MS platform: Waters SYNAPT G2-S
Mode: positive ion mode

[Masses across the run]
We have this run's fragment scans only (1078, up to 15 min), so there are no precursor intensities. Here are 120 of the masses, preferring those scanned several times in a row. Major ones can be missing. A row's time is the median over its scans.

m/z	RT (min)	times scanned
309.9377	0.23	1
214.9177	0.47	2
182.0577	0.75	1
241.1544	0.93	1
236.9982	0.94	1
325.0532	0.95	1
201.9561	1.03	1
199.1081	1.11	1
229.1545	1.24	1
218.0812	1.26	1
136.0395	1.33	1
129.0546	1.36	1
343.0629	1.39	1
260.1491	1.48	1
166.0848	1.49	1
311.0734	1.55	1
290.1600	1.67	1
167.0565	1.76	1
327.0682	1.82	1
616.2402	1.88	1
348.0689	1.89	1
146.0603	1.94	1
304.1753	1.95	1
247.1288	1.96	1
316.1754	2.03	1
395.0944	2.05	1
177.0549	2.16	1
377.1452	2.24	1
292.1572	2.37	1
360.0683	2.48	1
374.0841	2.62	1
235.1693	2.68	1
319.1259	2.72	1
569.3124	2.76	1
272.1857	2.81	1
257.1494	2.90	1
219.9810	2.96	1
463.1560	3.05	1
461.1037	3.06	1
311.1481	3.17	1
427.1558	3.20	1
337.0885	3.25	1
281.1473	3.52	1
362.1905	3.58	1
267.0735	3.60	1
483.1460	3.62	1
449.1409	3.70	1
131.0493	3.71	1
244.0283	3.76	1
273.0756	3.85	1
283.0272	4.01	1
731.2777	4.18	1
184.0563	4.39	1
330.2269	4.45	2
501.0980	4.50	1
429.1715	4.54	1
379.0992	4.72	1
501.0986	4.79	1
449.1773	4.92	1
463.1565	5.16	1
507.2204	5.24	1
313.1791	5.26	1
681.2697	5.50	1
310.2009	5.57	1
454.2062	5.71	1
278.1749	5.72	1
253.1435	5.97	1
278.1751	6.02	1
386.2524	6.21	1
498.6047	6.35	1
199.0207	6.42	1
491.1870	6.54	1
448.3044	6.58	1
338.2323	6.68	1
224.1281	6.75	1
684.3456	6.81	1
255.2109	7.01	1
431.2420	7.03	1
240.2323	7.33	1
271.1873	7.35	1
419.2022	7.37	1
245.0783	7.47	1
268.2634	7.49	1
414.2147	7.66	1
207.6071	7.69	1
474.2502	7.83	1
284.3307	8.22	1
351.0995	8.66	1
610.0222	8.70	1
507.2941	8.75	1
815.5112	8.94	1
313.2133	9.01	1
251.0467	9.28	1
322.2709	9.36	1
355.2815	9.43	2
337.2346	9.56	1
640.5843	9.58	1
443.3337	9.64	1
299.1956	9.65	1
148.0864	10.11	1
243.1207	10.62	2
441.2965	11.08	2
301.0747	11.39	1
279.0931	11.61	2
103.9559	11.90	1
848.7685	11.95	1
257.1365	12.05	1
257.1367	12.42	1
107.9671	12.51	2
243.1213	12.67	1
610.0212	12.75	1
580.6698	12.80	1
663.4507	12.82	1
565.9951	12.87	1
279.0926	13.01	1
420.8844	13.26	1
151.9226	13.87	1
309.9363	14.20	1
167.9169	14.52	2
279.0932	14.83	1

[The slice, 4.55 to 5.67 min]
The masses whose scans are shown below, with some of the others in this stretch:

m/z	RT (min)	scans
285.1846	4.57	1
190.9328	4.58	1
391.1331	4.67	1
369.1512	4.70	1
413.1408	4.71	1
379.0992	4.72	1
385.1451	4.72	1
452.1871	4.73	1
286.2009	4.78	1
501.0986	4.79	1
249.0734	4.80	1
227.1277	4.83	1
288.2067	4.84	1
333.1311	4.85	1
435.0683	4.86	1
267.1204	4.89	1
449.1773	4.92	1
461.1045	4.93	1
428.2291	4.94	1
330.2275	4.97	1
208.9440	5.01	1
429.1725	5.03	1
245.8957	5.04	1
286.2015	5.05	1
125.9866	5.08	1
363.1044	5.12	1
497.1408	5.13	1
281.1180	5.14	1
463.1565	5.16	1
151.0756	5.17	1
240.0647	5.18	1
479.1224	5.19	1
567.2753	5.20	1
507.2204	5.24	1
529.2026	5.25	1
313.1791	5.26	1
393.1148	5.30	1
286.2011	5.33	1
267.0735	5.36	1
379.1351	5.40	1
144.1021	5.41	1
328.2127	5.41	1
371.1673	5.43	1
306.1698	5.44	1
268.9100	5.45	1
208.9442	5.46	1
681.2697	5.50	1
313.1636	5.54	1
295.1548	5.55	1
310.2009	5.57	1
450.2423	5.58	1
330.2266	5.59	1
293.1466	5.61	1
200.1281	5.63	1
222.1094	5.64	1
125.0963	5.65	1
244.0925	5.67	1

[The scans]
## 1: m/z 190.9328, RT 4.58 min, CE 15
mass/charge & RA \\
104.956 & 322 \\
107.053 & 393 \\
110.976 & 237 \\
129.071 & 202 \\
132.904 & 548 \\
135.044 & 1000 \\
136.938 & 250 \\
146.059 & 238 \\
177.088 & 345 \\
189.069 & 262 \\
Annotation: Losses from the precursor: SO3 to 110.976. No formula scored well. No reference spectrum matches.

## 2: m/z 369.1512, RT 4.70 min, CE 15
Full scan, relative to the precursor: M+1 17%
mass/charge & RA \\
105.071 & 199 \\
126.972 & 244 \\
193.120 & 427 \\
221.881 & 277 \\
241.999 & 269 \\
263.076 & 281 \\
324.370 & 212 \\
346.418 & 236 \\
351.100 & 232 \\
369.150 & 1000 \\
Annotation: Best ion formula, uncertain: C16H26NaO8+. This scan alone may not settle the call. Some main peaks are unassigned, so the spectrum may be mixed.

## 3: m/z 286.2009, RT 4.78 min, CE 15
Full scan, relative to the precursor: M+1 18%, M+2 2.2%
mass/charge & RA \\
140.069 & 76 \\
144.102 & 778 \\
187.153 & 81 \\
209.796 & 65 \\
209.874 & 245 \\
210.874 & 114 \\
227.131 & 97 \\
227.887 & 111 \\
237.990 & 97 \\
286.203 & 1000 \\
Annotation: Best ion formula, uncertain: C15H28NO4+.
Peak formulas, by exact mass:
  286.203: C15H28NO4+ precursor
  144.102: C7H14NO2+

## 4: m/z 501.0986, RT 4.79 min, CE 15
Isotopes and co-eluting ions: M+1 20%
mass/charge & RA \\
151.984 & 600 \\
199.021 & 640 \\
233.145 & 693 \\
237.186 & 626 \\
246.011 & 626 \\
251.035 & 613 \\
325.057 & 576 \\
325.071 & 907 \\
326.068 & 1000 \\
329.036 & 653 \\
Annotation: Best ion formula, uncertain: C22H22NaO12+. This scan alone may not settle the call. Some main peaks are unassigned, so the spectrum may be mixed.

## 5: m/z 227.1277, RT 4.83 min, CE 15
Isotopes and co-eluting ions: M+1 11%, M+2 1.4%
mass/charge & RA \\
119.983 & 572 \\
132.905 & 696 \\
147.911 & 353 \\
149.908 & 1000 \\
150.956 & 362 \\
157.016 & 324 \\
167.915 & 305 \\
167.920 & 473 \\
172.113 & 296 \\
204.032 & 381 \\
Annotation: Best ion formula, uncertain: C12H19O4+. This scan alone may not settle the call. Some main peaks are unassigned, so the spectrum may be mixed.

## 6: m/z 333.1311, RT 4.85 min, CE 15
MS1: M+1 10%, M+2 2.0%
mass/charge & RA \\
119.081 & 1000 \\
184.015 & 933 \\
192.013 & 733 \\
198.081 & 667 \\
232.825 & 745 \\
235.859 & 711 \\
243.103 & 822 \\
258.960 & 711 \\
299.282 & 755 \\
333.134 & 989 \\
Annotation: Composition C16H22NaO6+; not identified further. Another ion of the same compound would help confirm this. Some main peaks are unassigned, so the spectrum may be mixed.

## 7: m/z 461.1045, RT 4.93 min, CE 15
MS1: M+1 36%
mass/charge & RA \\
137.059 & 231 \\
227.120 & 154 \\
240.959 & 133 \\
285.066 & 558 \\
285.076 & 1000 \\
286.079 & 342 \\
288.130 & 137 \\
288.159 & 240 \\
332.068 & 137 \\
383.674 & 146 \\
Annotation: Best ion formula, uncertain: C22H21O11+. This scan alone may not settle the call. Some main peaks are unassigned, so the spectrum may be mixed.

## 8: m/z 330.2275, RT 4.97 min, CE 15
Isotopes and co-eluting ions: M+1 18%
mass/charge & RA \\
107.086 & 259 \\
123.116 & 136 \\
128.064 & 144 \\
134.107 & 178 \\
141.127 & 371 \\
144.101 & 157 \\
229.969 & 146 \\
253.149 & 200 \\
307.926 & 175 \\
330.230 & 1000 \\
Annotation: Best ion formula, uncertain: C17H32NO5+.

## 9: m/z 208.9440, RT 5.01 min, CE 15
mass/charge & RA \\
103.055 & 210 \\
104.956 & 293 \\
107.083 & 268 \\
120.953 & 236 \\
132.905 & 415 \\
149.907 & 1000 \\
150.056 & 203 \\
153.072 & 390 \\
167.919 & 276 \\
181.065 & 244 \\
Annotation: No formula scored well. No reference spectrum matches. The spectrum may be mixed.

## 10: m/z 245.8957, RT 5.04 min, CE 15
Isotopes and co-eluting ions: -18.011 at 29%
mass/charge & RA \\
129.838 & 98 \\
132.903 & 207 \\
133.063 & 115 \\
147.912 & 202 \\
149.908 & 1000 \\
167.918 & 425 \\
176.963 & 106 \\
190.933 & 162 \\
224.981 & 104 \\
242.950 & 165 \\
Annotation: Reads as inorganic or metal-containing ion. This scan alone may not settle the call.

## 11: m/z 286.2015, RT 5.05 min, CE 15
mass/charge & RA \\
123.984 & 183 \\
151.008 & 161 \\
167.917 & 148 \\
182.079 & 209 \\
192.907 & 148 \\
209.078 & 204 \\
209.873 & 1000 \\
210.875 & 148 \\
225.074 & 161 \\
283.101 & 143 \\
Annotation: Composition C15H28NO4+; not identified further. This scan alone may not settle the call. Some main peaks are unassigned, so the spectrum may be mixed. The spectrum may be mixed.

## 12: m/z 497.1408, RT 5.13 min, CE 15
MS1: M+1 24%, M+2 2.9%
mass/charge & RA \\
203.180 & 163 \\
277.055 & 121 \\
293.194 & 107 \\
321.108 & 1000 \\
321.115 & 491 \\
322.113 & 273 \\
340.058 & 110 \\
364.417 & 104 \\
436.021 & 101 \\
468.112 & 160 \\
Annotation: Best ion formula, uncertain: C24H26NaO10+.

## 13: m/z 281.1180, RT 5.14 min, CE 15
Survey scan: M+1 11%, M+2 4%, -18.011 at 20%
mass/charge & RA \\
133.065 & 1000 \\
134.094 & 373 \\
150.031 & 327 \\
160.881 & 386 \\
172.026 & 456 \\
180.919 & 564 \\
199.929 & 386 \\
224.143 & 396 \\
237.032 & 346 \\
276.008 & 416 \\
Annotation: Composition C18H17O3+; not identified further. This scan alone may not settle the call. Some main peaks are unassigned, so the spectrum may be mixed.

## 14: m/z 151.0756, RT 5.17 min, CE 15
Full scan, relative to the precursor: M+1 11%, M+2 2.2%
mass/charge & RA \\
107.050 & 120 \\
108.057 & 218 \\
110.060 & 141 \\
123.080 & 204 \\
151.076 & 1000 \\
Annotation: Ion C9H11O2+, likely [M+H]+ of C9H10O2; structure open.
Peak formulas, by exact mass:
  151.076: C9H11O2+ precursor
  123.080: C8H11O+ (CO lost)
  107.050: C7H7O+ (C2H4O lost)

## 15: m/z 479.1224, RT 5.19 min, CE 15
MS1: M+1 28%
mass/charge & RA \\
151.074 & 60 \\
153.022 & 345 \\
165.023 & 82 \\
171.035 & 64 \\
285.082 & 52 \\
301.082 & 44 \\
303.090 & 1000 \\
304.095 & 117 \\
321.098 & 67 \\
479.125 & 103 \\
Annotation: Composition C22H23O12+; not identified further. This scan alone may not settle the call.

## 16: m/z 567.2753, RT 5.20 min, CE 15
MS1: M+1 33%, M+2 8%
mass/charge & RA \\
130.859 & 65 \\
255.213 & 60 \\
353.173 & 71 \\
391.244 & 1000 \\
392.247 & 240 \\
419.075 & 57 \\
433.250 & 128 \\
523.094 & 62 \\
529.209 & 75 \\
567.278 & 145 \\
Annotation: Ion C27H44NaO11+, likely [M+Na]+ of C27H44O11; structure open. This scan alone may not settle the call.
Peak formulas, by exact mass:
  567.278: C27H44NaO11+ precursor
  391.244: C21H36NaO5+

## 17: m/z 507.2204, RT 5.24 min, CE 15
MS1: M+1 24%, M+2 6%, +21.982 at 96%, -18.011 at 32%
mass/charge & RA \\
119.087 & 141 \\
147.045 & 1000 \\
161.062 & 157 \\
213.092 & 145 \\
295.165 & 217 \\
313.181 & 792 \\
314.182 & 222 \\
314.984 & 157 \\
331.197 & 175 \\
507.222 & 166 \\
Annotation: Best ion formula, uncertain: C26H35O10+. Another ion of the same compound would help confirm this.
Peak formulas, by exact mass:
  507.222: C26H35O10+ precursor
  313.181: C20H25O3+
  213.092: C14H13O2+
  147.045: C9H7O2+
  119.087: C9H11+

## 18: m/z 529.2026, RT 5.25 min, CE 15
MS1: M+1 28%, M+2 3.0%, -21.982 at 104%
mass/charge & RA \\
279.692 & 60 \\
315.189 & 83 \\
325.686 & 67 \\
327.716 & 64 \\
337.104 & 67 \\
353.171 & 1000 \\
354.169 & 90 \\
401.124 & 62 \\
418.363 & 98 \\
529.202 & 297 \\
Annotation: Best ion formula, uncertain: C26H34NaO10+. This scan alone may not settle the call.
Peak formulas, by exact mass:
  529.202: C26H34NaO10+ precursor
  353.171: C20H26NaO4+
  337.104: C18H18NaO5+

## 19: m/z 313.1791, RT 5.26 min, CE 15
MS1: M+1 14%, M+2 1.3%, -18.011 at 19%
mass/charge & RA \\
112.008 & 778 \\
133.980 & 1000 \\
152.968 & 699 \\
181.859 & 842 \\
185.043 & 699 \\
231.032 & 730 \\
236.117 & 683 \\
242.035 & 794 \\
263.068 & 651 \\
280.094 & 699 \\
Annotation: Best ion formula, uncertain: C20H25O3+. The call may need more than this one scan. Some main peaks are unassigned, so the spectrum may be mixed.

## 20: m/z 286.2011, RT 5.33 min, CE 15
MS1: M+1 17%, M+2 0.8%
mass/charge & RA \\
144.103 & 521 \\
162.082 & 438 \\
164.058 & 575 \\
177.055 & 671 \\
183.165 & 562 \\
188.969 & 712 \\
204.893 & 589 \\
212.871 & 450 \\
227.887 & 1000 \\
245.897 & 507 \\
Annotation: Best ion formula, uncertain: C15H28NO4+. This scan alone may not settle the call. Some main peaks are unassigned, so the spectrum may be mixed.

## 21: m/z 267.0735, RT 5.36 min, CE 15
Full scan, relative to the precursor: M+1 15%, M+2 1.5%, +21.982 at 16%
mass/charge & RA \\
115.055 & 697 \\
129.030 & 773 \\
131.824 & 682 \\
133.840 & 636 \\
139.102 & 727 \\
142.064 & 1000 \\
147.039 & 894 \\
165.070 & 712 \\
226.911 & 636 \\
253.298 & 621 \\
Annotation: Best ion formula, uncertain: C13H12N2NaO3+. This scan alone may not settle the call. Some main peaks are unassigned, so the spectrum may be mixed.

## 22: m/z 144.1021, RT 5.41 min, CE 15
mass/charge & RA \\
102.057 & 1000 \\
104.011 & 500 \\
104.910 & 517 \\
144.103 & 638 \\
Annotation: Best ion formula, uncertain: C7H14NO2+. This scan alone may not settle the call. Some main peaks are unassigned, so the spectrum may be mixed. The spectrum may be mixed.

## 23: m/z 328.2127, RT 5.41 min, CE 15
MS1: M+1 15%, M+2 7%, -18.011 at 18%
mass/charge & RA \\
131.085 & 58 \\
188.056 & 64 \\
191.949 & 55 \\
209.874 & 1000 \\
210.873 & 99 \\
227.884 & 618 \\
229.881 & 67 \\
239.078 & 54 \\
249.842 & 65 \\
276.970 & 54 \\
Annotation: Best ion formula, uncertain: C17H30NO5+. Another ion of the same compound would help confirm this. Some main peaks are unassigned, so the spectrum may be mixed.

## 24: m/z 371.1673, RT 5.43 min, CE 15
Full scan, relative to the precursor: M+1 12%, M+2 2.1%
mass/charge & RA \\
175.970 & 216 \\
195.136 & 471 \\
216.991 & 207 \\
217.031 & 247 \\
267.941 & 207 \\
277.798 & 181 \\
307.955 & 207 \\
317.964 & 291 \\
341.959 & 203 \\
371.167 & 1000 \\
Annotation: Best ion formula, uncertain: C16H28NaO8+. This scan alone may not settle the call. Some main peaks are unassigned, so the spectrum may be mixed.

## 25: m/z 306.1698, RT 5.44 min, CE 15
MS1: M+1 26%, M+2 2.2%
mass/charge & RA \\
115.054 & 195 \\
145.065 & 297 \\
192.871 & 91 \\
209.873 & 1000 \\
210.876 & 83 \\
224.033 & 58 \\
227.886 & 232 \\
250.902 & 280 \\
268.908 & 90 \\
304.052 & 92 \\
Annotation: Best ion formula, uncertain: C17H24NO4+. This scan alone may not settle the call. Some main peaks are unassigned, so the spectrum may be mixed.

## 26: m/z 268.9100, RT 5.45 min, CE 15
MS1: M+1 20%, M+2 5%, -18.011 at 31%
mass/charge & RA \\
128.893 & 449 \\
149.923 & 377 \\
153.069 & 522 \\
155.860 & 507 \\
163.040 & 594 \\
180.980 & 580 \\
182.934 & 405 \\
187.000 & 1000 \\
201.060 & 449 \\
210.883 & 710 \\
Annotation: No formula scored well. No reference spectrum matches.

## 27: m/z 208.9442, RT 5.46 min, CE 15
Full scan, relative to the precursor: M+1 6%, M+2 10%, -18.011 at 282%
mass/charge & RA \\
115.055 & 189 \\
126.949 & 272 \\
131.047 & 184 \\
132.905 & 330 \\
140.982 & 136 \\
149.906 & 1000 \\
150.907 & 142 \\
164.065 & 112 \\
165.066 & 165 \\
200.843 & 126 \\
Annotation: No formula scored well. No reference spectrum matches.

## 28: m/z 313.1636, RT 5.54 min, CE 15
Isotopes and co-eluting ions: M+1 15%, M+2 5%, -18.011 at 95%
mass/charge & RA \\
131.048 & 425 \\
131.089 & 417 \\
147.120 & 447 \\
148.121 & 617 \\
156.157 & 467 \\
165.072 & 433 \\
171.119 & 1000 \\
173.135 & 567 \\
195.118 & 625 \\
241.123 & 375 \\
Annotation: Best ion formula, uncertain: C16H25O6+. Some main peaks are unassigned, so the spectrum may be mixed.

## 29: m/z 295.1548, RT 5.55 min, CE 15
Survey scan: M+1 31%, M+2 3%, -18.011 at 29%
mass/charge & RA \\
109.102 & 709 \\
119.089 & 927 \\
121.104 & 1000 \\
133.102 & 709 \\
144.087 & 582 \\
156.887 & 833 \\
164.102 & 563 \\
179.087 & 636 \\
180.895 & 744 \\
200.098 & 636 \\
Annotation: Best ion formula, uncertain: C16H23O5+. This scan alone may not settle the call. Some main peaks are unassigned, so the spectrum may be mixed.

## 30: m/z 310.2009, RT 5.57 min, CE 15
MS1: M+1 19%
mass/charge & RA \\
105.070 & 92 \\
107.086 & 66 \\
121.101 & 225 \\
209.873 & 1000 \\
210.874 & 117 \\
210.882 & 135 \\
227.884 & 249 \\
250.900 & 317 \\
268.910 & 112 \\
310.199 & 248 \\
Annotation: Best ion formula, uncertain: C17H28NO4+. This scan alone may not settle the call. Some main peaks are unassigned, so the spectrum may be mixed.

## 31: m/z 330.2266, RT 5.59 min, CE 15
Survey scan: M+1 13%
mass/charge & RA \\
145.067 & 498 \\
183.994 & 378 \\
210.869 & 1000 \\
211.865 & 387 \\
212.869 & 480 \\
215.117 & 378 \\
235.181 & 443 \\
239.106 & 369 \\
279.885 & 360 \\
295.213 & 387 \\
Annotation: Best ion formula, uncertain: C17H32NO5+. This scan alone may not settle the call. Some main peaks are unassigned, so the spectrum may be mixed.

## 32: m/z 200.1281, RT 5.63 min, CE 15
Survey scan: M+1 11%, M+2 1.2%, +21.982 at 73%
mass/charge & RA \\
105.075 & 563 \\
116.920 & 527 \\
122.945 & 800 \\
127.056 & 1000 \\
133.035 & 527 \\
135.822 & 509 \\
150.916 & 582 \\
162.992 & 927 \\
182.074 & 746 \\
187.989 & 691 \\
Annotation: Best ion formula, uncertain: C10H18NO3+. Some main peaks are unassigned, so the spectrum may be mixed.

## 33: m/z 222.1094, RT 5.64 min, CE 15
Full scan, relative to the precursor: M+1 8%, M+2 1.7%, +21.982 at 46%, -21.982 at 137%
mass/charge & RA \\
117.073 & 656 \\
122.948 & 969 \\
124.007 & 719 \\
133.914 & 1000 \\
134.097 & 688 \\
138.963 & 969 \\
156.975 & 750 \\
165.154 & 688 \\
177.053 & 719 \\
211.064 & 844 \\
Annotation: Best ion formula, uncertain: C10H17NNaO3+. Another ion of the same compound would help confirm this. Some main peaks are unassigned, so the spectrum may be mixed.

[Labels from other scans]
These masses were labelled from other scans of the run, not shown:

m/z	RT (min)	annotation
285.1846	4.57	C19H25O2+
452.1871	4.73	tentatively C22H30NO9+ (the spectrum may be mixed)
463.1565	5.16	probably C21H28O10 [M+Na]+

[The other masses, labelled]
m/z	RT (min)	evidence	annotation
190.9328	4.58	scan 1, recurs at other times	unlabelled (perhaps background, or a peak's tail)
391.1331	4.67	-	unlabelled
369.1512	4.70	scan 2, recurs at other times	tentatively C16H26NaO8+ (the spectrum may be mixed) (perhaps background, or a peak's tail)
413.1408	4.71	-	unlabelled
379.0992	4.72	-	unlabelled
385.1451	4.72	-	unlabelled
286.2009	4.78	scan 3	tentatively C15H28NO4+
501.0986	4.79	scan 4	tentatively C22H22NaO12+ (the spectrum may be mixed)
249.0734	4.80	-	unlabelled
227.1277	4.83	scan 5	tentatively C12H19O4+ (the spectrum may be mixed)
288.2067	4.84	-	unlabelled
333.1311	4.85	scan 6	probably C16H22NaO6+ (the spectrum may be mixed)
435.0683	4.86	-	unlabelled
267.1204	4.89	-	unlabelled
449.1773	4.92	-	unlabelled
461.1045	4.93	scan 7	tentatively C22H21O11+ (the spectrum may be mixed)
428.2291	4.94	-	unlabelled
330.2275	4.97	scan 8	tentatively C17H32NO5+
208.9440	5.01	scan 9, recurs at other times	unlabelled (perhaps background, or a peak's tail)
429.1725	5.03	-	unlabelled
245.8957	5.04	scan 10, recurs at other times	probably an inorganic or metal-containing ion (perhaps background, or a peak's tail)
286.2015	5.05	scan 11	probably C15H28NO4+ (the spectrum may be mixed)
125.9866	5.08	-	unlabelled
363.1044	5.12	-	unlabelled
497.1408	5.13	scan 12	tentatively C24H26NaO10+
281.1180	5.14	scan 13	probably C18H17O3+ (the spectrum may be mixed)
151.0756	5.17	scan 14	probably C9H10O2 [M+H]+
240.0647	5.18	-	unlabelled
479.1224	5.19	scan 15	probably C22H23O12+
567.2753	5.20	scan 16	probably C27H44O11 [M+Na]+
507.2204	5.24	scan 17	tentatively C26H35O10+
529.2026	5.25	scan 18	tentatively C26H34NaO10+
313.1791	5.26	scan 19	tentatively C20H25O3+ (the spectrum may be mixed)
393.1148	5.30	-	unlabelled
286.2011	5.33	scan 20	tentatively C15H28NO4+ (the spectrum may be mixed)
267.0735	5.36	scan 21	tentatively C13H12N2NaO3+ (the spectrum may be mixed)
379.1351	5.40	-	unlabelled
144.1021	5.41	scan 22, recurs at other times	tentatively C7H14NO2+ (the spectrum may be mixed) (perhaps background, or a peak's tail)
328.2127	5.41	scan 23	tentatively C17H30NO5+ (the spectrum may be mixed)
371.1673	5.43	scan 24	tentatively C16H28NaO8+ (the spectrum may be mixed)
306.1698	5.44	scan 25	tentatively C17H24NO4+ (the spectrum may be mixed)
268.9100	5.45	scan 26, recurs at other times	unlabelled (perhaps background, or a peak's tail)
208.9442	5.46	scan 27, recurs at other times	unlabelled (perhaps background, or a peak's tail)
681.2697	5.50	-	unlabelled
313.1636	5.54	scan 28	tentatively C16H25O6+ (the spectrum may be mixed)
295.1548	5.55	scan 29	tentatively C16H23O5+ (the spectrum may be mixed)
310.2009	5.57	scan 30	tentatively C17H28NO4+ (the spectrum may be mixed)
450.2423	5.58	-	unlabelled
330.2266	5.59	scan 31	tentatively C17H32NO5+ (the spectrum may be mixed)
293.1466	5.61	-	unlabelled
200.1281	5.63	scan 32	tentatively C10H18NO3+ (the spectrum may be mixed)
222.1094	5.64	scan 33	tentatively C10H17NNaO3+ (the spectrum may be mixed)
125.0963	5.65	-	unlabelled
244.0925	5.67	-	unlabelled